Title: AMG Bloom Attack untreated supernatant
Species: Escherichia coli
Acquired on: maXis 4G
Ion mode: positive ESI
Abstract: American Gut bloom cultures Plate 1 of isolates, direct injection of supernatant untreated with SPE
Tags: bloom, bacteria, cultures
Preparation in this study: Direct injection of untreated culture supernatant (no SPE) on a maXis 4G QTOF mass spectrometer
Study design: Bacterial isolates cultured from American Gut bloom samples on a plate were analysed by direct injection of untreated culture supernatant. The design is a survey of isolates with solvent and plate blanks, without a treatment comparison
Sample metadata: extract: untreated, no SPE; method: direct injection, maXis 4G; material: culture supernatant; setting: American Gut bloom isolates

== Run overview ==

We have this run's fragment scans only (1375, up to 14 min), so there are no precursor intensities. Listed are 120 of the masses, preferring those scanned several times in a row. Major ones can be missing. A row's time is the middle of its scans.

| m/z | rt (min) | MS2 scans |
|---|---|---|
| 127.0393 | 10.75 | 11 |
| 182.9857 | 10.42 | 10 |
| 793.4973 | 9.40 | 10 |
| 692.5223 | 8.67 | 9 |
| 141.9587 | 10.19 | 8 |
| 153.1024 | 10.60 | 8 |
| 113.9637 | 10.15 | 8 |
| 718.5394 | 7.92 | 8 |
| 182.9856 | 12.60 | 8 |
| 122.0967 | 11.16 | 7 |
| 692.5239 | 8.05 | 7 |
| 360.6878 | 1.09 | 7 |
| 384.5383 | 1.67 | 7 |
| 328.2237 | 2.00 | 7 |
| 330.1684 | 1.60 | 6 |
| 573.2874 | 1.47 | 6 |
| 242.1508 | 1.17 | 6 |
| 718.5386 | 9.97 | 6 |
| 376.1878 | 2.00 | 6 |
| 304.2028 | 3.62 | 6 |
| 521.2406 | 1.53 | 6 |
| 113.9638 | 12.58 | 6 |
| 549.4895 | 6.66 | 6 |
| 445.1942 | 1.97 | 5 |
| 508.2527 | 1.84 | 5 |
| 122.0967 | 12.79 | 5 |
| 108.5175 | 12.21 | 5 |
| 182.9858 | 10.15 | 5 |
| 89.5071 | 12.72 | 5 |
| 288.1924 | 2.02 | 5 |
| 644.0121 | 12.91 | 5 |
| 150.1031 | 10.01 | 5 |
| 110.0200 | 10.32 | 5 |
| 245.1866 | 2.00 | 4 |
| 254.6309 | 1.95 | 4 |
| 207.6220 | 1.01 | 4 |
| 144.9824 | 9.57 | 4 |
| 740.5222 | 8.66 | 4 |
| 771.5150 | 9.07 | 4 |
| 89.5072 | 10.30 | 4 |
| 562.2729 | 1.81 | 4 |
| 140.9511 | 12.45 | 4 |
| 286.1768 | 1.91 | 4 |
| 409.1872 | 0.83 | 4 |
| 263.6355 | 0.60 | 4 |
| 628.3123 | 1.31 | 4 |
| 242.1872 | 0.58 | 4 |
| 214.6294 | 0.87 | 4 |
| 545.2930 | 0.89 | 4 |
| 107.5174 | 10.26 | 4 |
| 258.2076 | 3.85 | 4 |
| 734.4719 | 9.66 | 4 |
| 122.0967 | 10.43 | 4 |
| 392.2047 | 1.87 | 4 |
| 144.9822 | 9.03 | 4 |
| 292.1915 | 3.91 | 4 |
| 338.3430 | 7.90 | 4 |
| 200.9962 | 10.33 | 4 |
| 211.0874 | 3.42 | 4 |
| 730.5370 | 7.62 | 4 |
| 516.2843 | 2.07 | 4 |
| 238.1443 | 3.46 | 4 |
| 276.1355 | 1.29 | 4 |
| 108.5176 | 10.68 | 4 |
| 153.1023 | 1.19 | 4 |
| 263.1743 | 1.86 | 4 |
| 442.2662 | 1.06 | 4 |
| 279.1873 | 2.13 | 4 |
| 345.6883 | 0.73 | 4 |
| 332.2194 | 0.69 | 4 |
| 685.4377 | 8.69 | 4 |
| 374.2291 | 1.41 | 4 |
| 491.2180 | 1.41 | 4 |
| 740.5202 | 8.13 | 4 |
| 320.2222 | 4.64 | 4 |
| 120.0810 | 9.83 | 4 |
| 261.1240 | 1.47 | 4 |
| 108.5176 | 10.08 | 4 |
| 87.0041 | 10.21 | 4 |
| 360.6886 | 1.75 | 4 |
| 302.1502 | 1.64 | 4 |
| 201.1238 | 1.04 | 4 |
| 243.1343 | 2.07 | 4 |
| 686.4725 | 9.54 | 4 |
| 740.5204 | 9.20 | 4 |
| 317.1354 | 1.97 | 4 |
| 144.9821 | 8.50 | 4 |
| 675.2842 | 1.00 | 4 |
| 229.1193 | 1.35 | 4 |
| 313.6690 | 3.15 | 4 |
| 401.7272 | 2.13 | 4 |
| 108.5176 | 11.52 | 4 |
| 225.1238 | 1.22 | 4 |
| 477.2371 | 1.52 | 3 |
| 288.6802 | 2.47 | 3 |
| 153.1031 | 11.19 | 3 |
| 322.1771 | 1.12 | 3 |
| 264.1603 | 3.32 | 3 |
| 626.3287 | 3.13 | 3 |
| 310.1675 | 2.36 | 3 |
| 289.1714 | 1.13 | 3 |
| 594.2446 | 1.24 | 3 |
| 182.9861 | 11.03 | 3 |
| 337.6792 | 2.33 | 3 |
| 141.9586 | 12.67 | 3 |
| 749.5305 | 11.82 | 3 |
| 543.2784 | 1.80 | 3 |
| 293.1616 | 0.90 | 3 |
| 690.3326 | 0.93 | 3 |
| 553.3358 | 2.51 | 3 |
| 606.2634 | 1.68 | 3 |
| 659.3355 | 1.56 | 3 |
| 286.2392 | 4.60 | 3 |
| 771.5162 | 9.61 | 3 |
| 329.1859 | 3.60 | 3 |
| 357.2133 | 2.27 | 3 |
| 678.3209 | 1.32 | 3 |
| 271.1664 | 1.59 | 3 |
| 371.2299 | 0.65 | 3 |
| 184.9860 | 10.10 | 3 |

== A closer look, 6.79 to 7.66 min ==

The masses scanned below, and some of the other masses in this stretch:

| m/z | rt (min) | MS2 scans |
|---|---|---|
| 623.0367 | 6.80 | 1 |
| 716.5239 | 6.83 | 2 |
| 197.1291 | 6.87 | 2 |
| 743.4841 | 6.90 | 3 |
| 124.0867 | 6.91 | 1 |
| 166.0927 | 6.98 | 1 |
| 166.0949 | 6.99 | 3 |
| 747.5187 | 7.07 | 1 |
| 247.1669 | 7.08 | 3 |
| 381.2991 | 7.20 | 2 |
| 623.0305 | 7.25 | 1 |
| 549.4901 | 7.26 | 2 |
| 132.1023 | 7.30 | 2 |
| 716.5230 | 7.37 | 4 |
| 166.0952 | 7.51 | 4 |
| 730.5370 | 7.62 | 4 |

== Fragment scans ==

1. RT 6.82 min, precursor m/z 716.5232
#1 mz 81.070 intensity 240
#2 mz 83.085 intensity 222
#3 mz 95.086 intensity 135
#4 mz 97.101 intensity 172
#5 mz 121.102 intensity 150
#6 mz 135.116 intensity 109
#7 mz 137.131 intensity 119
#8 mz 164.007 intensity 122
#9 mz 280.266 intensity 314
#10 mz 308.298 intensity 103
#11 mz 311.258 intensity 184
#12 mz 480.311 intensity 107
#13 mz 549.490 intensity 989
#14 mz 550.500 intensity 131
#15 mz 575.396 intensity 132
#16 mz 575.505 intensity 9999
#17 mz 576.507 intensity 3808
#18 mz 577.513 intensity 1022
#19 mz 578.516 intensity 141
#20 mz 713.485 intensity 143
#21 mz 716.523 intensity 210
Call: Level 3: PE 34:2 | C39H74NO8P | [M+H]+.
Peaks: 549.490 C35H65O4+ | 575.505 C37H67O4+ | 716.523 precursor

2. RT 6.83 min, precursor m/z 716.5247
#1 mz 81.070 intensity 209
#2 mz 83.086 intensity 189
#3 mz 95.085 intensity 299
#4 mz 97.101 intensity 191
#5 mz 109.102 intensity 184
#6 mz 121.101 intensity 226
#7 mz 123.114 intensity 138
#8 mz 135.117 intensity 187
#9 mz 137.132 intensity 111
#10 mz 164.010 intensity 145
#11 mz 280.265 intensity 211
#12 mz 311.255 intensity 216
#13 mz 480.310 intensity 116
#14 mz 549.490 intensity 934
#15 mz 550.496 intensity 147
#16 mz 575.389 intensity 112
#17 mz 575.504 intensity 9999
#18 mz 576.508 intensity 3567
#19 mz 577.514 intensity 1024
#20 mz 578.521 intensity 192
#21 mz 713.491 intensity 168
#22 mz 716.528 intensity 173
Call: Level 3: PE 34:2 | C39H74NO8P | [M+H]+. Sum composition; the individual chains are not resolved.
Peaks: 549.490 C35H65O4+ | 575.504 C37H67O4+ | 716.528 precursor

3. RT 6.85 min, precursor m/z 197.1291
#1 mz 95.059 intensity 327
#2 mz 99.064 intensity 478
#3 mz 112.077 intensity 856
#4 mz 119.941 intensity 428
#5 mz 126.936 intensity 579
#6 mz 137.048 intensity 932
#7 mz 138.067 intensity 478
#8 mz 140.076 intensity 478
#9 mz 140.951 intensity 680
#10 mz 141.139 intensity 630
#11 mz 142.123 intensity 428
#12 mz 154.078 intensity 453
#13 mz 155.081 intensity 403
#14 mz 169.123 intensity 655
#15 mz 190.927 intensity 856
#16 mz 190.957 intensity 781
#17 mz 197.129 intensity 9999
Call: Ion formula probably C10H17N2O2+.

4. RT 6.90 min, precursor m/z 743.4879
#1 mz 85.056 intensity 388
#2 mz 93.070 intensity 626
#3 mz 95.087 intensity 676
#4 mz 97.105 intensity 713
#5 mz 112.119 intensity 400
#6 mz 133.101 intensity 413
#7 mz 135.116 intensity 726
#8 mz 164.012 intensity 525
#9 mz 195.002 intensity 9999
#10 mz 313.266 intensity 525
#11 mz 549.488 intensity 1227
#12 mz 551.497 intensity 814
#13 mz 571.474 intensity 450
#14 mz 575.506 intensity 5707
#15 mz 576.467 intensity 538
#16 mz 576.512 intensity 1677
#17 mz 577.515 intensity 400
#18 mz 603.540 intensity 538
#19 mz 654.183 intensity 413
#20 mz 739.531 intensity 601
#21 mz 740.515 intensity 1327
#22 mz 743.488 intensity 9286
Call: C38H73NaO10P+; most likely C38H73O10P as [M+Na]+. No structure assigned. Confidence 0.92. Likely class: Glycerophospholipids.
Peaks: 93.070 C7H9+ | 133.101 C10H13+ | 195.002 C3H9NaO6P+ | 571.474 C37H63O4+ | 575.506 C37H67O4+ | 743.488 precursor

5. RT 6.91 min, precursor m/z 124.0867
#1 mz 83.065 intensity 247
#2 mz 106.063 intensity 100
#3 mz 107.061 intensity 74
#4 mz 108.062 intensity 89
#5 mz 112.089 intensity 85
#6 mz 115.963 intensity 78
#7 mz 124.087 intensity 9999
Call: Ion formula C6H10N3+; adduct and structure open. This scan alone may not settle the call.

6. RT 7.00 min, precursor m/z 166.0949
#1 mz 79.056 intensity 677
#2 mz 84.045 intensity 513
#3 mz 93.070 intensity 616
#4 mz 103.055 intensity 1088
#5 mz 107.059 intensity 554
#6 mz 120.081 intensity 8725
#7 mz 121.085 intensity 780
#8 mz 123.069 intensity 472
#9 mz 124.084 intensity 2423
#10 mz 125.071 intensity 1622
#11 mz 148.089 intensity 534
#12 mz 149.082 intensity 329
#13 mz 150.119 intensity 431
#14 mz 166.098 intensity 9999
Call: Losses from the precursor: C2H2O to 124.084. Low-mass fragments fit 84.045 C4H6NO+. Formula: undetermined. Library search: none.

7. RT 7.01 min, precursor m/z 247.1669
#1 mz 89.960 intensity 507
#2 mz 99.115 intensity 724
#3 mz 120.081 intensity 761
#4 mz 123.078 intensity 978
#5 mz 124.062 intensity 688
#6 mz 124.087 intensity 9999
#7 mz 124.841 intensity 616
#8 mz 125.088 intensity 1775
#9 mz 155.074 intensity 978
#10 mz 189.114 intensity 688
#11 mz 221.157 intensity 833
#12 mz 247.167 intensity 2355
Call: Ion formula C12H19N6+; adduct and structure open. This scan alone may not settle the call. Confidence 0.97.
Peaks: 120.081 C8H10N+ | 124.087 C6H10N3+ | 189.114 C10H13N4+ (C2H6N2 lost) | 247.167 precursor

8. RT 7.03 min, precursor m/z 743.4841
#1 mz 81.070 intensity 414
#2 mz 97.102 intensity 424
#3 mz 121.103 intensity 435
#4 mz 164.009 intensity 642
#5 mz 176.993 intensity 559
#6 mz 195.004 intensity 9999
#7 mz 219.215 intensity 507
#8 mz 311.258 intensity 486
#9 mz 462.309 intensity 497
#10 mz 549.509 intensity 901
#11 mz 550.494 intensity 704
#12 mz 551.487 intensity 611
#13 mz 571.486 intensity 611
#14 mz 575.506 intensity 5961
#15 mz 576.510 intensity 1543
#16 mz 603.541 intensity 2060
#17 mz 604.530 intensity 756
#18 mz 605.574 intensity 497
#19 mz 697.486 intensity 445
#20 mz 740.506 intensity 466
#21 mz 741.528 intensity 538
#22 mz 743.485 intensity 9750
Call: C38H73NaO10P+; most likely C38H73O10P as [M+Na]+. No structure assigned. Confidence 0.80. Likely class: Glycerophospholipids. This scan alone may not settle the call.
Peaks: 81.070 C6H9+ | 176.993 C3H7NaO5P+ | 195.004 C3H9NaO6P+ | 575.506 C37H67O4+ | 743.485 precursor

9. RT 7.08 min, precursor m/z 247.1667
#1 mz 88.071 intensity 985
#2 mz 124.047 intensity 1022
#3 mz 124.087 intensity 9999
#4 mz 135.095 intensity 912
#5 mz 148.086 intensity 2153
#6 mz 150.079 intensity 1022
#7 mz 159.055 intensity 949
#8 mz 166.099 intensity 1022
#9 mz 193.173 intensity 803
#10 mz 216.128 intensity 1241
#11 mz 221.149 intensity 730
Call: Ion formula C12H19N6+; adduct and structure open. This scan alone may not settle the call. Confidence 0.96.
Peaks: 124.087 C6H10N3+ | 148.086 C8H10N3+ (C4H9N3 lost)

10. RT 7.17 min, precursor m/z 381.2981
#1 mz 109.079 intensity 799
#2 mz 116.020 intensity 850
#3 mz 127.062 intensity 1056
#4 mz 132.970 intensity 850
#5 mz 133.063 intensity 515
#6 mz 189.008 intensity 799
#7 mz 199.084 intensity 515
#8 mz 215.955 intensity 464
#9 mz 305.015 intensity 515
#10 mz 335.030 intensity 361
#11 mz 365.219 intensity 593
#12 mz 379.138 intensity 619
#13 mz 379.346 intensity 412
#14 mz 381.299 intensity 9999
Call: Ion formula C21H42NaO4+; adduct and structure open. This ion alone may not settle the call.

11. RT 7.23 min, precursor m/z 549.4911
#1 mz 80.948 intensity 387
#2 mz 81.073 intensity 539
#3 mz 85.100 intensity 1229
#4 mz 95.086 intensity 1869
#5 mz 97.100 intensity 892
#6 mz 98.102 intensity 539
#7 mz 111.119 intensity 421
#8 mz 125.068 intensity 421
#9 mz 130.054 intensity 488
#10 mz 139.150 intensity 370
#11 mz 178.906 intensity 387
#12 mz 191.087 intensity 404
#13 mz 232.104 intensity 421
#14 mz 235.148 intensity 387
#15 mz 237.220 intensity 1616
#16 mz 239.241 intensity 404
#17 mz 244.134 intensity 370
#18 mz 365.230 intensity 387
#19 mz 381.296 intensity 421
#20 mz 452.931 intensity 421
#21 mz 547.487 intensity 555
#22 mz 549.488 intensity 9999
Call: Ion formula probably C35H65O4+. This scan alone may not settle the call.

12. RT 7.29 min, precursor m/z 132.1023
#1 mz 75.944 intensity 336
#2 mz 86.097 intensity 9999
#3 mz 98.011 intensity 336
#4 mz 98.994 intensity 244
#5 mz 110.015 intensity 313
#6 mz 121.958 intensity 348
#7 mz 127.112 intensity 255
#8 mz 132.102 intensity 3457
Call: C6H14NO2+; most likely C6H13NO2 as [M+H]+. No structure assigned. Confidence 0.99. Likely class: Carboxylic acids and derivatives.
Peaks: 86.097 C5H12N+ (CH2O2 lost) | 132.102 precursor
Candidates for C6H13NO2 [M+H]+, with the chance of each: Isoleucine, CCC(C)C(N)C(=O)O (20%) | Leucine, CC(C)CC(N)C(=O)O (5%) | other (75%)

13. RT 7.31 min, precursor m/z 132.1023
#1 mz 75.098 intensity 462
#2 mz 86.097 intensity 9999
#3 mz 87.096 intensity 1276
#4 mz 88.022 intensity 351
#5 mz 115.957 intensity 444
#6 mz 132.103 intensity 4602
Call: C6H14NO2+; most likely C6H13NO2 as [M+H]+. No structure assigned. Confidence 0.98. Likely class: Carboxylic acids and derivatives.
Peaks: 86.097 C5H12N+ (CH2O2 lost) | 132.103 precursor
Candidates for C6H13NO2 [M+H]+, with the chance of each: Leucine, CC(C)CC(N)C(=O)O (43%) | Isoleucine, CCC(C)C(N)C(=O)O (5%) | other (52%)

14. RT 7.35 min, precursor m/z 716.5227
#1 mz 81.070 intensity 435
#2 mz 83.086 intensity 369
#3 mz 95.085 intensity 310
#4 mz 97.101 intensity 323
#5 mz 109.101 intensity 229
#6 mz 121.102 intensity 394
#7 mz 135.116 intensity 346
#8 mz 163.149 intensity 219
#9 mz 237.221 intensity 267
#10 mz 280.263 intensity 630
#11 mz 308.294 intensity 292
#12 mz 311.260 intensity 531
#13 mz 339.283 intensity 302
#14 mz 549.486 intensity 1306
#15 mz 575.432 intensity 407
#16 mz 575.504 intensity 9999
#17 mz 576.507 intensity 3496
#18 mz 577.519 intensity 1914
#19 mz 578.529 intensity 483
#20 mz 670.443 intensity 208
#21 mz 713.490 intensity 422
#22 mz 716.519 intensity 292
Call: Lipid: PE 34:2 (C39H74NO8P, [M+H]+). Sum composition; the individual chains are not resolved.
Peaks: 81.070 C6H9+ | 280.263 C18H34NO+ | 549.486 C35H65O4+ | 575.504 C37H67O4+ | 577.519 C37H69O4+ | 716.519 precursor

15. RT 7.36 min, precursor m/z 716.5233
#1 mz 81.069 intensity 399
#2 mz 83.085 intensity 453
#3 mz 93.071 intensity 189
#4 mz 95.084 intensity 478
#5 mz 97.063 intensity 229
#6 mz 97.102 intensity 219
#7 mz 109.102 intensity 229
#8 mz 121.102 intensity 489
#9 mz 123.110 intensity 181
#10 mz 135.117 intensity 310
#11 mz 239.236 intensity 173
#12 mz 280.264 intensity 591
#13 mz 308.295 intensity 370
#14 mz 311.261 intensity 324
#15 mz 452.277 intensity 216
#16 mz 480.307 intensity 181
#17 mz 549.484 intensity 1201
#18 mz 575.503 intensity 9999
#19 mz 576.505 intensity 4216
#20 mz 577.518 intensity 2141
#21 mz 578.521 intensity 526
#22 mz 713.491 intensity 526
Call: Level 3: PE 34:2 | C39H74NO8P | [M+H]+.
Peaks: 83.085 C6H11+ | 121.102 C9H13+ | 280.264 C18H34NO+ | 575.503 C37H67O4+ | 577.518 C37H69O4+

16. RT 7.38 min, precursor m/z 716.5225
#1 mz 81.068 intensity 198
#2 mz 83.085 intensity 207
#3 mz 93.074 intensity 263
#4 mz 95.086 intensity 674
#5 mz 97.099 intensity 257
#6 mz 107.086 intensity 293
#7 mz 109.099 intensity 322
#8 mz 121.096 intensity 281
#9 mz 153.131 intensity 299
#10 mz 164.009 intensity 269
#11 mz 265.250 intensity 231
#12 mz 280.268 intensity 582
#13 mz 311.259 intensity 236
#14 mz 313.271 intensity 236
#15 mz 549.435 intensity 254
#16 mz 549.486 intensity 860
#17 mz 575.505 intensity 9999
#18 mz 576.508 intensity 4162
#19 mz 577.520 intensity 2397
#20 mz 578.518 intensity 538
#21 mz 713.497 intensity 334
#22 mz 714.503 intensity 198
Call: phosphatidylethanolamine; PE 34:2; C39H74NO8P; [M+H]+.
Peaks: 95.086 C7H11+ | 549.486 C35H65O4+ | 575.505 C37H67O4+ | 577.520 C37H69O4+

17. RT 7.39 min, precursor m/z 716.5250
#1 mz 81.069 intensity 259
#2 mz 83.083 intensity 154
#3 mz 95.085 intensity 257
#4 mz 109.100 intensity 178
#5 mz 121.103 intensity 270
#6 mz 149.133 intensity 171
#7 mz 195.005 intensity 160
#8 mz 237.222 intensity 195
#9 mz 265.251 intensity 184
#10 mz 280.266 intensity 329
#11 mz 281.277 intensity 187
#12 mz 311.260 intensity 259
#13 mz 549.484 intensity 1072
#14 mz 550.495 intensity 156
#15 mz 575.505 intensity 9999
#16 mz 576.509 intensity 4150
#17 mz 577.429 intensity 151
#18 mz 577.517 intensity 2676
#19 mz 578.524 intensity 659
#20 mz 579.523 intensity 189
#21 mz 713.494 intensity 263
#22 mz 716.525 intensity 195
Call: Fragments are those of a phosphatidylethanolamine. Mass fits PE 34:2, C39H74NO8P, as [M+H]+.
Peaks: 575.505 C37H67O4+ | 577.517 C37H69O4+ | 716.525 precursor

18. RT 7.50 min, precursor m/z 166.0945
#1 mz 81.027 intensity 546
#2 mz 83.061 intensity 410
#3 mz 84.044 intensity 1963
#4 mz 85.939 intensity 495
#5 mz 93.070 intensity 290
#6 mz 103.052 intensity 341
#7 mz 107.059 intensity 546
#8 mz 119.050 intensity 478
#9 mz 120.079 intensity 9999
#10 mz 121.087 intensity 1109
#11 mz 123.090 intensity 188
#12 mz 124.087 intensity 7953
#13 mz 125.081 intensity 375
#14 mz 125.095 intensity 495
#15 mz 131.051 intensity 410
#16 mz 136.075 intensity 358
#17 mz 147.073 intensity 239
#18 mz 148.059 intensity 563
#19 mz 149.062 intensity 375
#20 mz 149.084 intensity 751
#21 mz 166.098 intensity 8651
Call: Low-mass fragments fit 124.087 C6H10N3+, 121.087 C5H13O3+, 84.044 C4H6NO+. Formula: undetermined. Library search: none.

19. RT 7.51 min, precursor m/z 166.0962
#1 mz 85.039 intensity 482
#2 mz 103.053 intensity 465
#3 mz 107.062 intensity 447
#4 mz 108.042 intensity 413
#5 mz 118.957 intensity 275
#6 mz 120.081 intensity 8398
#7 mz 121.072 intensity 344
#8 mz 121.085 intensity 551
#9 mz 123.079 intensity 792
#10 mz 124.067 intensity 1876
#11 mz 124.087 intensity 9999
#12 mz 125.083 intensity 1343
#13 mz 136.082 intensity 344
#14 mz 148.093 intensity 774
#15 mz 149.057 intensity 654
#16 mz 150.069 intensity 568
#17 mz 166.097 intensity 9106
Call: C8H12N3O+; most likely C8H11N3O as [M+H]+. No structure assigned. Confidence 0.86.
Peaks: 85.039 C3H5N2O+ (C5H7N lost) | 124.087 C6H10N3+ (C2H2O lost) | 166.097 precursor
Candidates for C8H11N3O [M+H]+, with the chance of each: N-(2,4-diaminophenyl)acetamide, CC(=O)Nc1ccc(N)cc1N (5%) | CC(=O)Nc1nc(N)ccc1C (in silico) (3%) | CC(=O)Nc1ccc(C)c(N)n1 (in silico) (3%) | CC(=O)Nc1cc(C)cc(N)n1 (in silico) (3%) | other (86%)

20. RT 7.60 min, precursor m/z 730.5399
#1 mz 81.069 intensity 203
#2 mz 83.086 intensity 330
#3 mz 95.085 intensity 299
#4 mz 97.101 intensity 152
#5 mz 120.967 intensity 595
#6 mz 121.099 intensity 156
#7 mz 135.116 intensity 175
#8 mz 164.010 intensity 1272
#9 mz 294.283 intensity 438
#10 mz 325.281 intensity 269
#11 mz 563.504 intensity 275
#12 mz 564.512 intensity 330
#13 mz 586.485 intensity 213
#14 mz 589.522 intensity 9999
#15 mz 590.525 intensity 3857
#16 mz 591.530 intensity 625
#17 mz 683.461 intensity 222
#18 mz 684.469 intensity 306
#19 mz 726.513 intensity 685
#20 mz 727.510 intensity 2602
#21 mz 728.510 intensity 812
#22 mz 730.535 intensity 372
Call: Lipid: PE 35:2 (C40H76NO8P, [M+H]+). Only the total of carbons and double bonds is known.
Peaks: 164.010 C4H7NO4P+ | 589.522 C38H69O4+ | 730.535 precursor

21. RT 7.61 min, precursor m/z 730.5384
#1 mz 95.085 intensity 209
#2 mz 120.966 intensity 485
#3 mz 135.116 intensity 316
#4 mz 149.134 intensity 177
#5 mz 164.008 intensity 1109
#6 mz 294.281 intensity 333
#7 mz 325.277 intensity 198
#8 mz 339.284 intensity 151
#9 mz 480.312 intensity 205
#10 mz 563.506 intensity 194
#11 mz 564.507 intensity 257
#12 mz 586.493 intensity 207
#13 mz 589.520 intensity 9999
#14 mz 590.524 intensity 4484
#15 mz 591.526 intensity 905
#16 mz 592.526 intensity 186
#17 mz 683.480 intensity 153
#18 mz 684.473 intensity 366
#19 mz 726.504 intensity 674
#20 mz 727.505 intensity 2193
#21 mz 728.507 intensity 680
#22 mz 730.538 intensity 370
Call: PE 35:2, C40H76NO8P, [M+H]+; phosphatidylethanolamine by its class-specific fragments.
Peaks: 589.520 C38H69O4+ | 730.538 precursor

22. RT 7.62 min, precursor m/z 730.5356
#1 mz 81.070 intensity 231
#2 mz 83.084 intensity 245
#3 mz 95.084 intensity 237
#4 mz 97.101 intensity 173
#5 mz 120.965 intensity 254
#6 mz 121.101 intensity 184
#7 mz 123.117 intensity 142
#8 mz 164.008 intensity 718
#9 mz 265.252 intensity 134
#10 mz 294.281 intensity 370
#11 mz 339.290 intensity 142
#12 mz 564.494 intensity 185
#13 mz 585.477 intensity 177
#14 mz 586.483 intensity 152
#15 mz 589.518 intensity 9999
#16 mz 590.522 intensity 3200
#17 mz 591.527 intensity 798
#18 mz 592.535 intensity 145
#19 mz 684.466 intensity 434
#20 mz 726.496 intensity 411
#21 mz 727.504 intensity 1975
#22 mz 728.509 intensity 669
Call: phosphatidylethanolamine; PE 35:2; C40H76NO8P; [M+H]+.
Peaks: 589.518 C38H69O4+

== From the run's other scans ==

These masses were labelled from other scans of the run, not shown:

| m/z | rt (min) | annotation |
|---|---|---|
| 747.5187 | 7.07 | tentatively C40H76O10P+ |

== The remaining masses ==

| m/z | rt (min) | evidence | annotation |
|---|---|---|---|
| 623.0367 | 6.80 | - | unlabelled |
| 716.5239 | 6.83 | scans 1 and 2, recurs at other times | PE 34:2, C39H74NO8P [M+H]+ (perhaps background, or a peak's tail) |
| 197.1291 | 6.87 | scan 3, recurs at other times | tentatively C10H17N2O2+ (perhaps background, or a peak's tail) |
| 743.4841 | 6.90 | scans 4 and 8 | probably C38H73O10P [M+Na]+ |
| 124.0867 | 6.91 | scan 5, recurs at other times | probably C6H10N3+ (perhaps background, or a peak's tail) |
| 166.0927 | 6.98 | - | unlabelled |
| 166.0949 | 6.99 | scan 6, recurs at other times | unlabelled (perhaps background, or a peak's tail) |
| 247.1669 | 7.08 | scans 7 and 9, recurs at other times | probably C12H19N6+ (perhaps background, or a peak's tail) |
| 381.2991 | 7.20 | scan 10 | probably C21H42NaO4+ |
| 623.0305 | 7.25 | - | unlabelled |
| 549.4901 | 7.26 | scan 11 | tentatively C35H65O4+ |
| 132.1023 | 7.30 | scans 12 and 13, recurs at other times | probably C6H13NO2 [M+H]+ (perhaps background, or a peak's tail) |
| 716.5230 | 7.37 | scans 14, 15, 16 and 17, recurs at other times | PE 34:2, C39H74NO8P [M+H]+ (perhaps background, or a peak's tail) |
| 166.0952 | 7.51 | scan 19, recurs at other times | probably C8H11N3O [M+H]+ (perhaps background, or a peak's tail) |
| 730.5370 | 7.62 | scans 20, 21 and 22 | PE 35:2, C40H76NO8P [M+H]+ |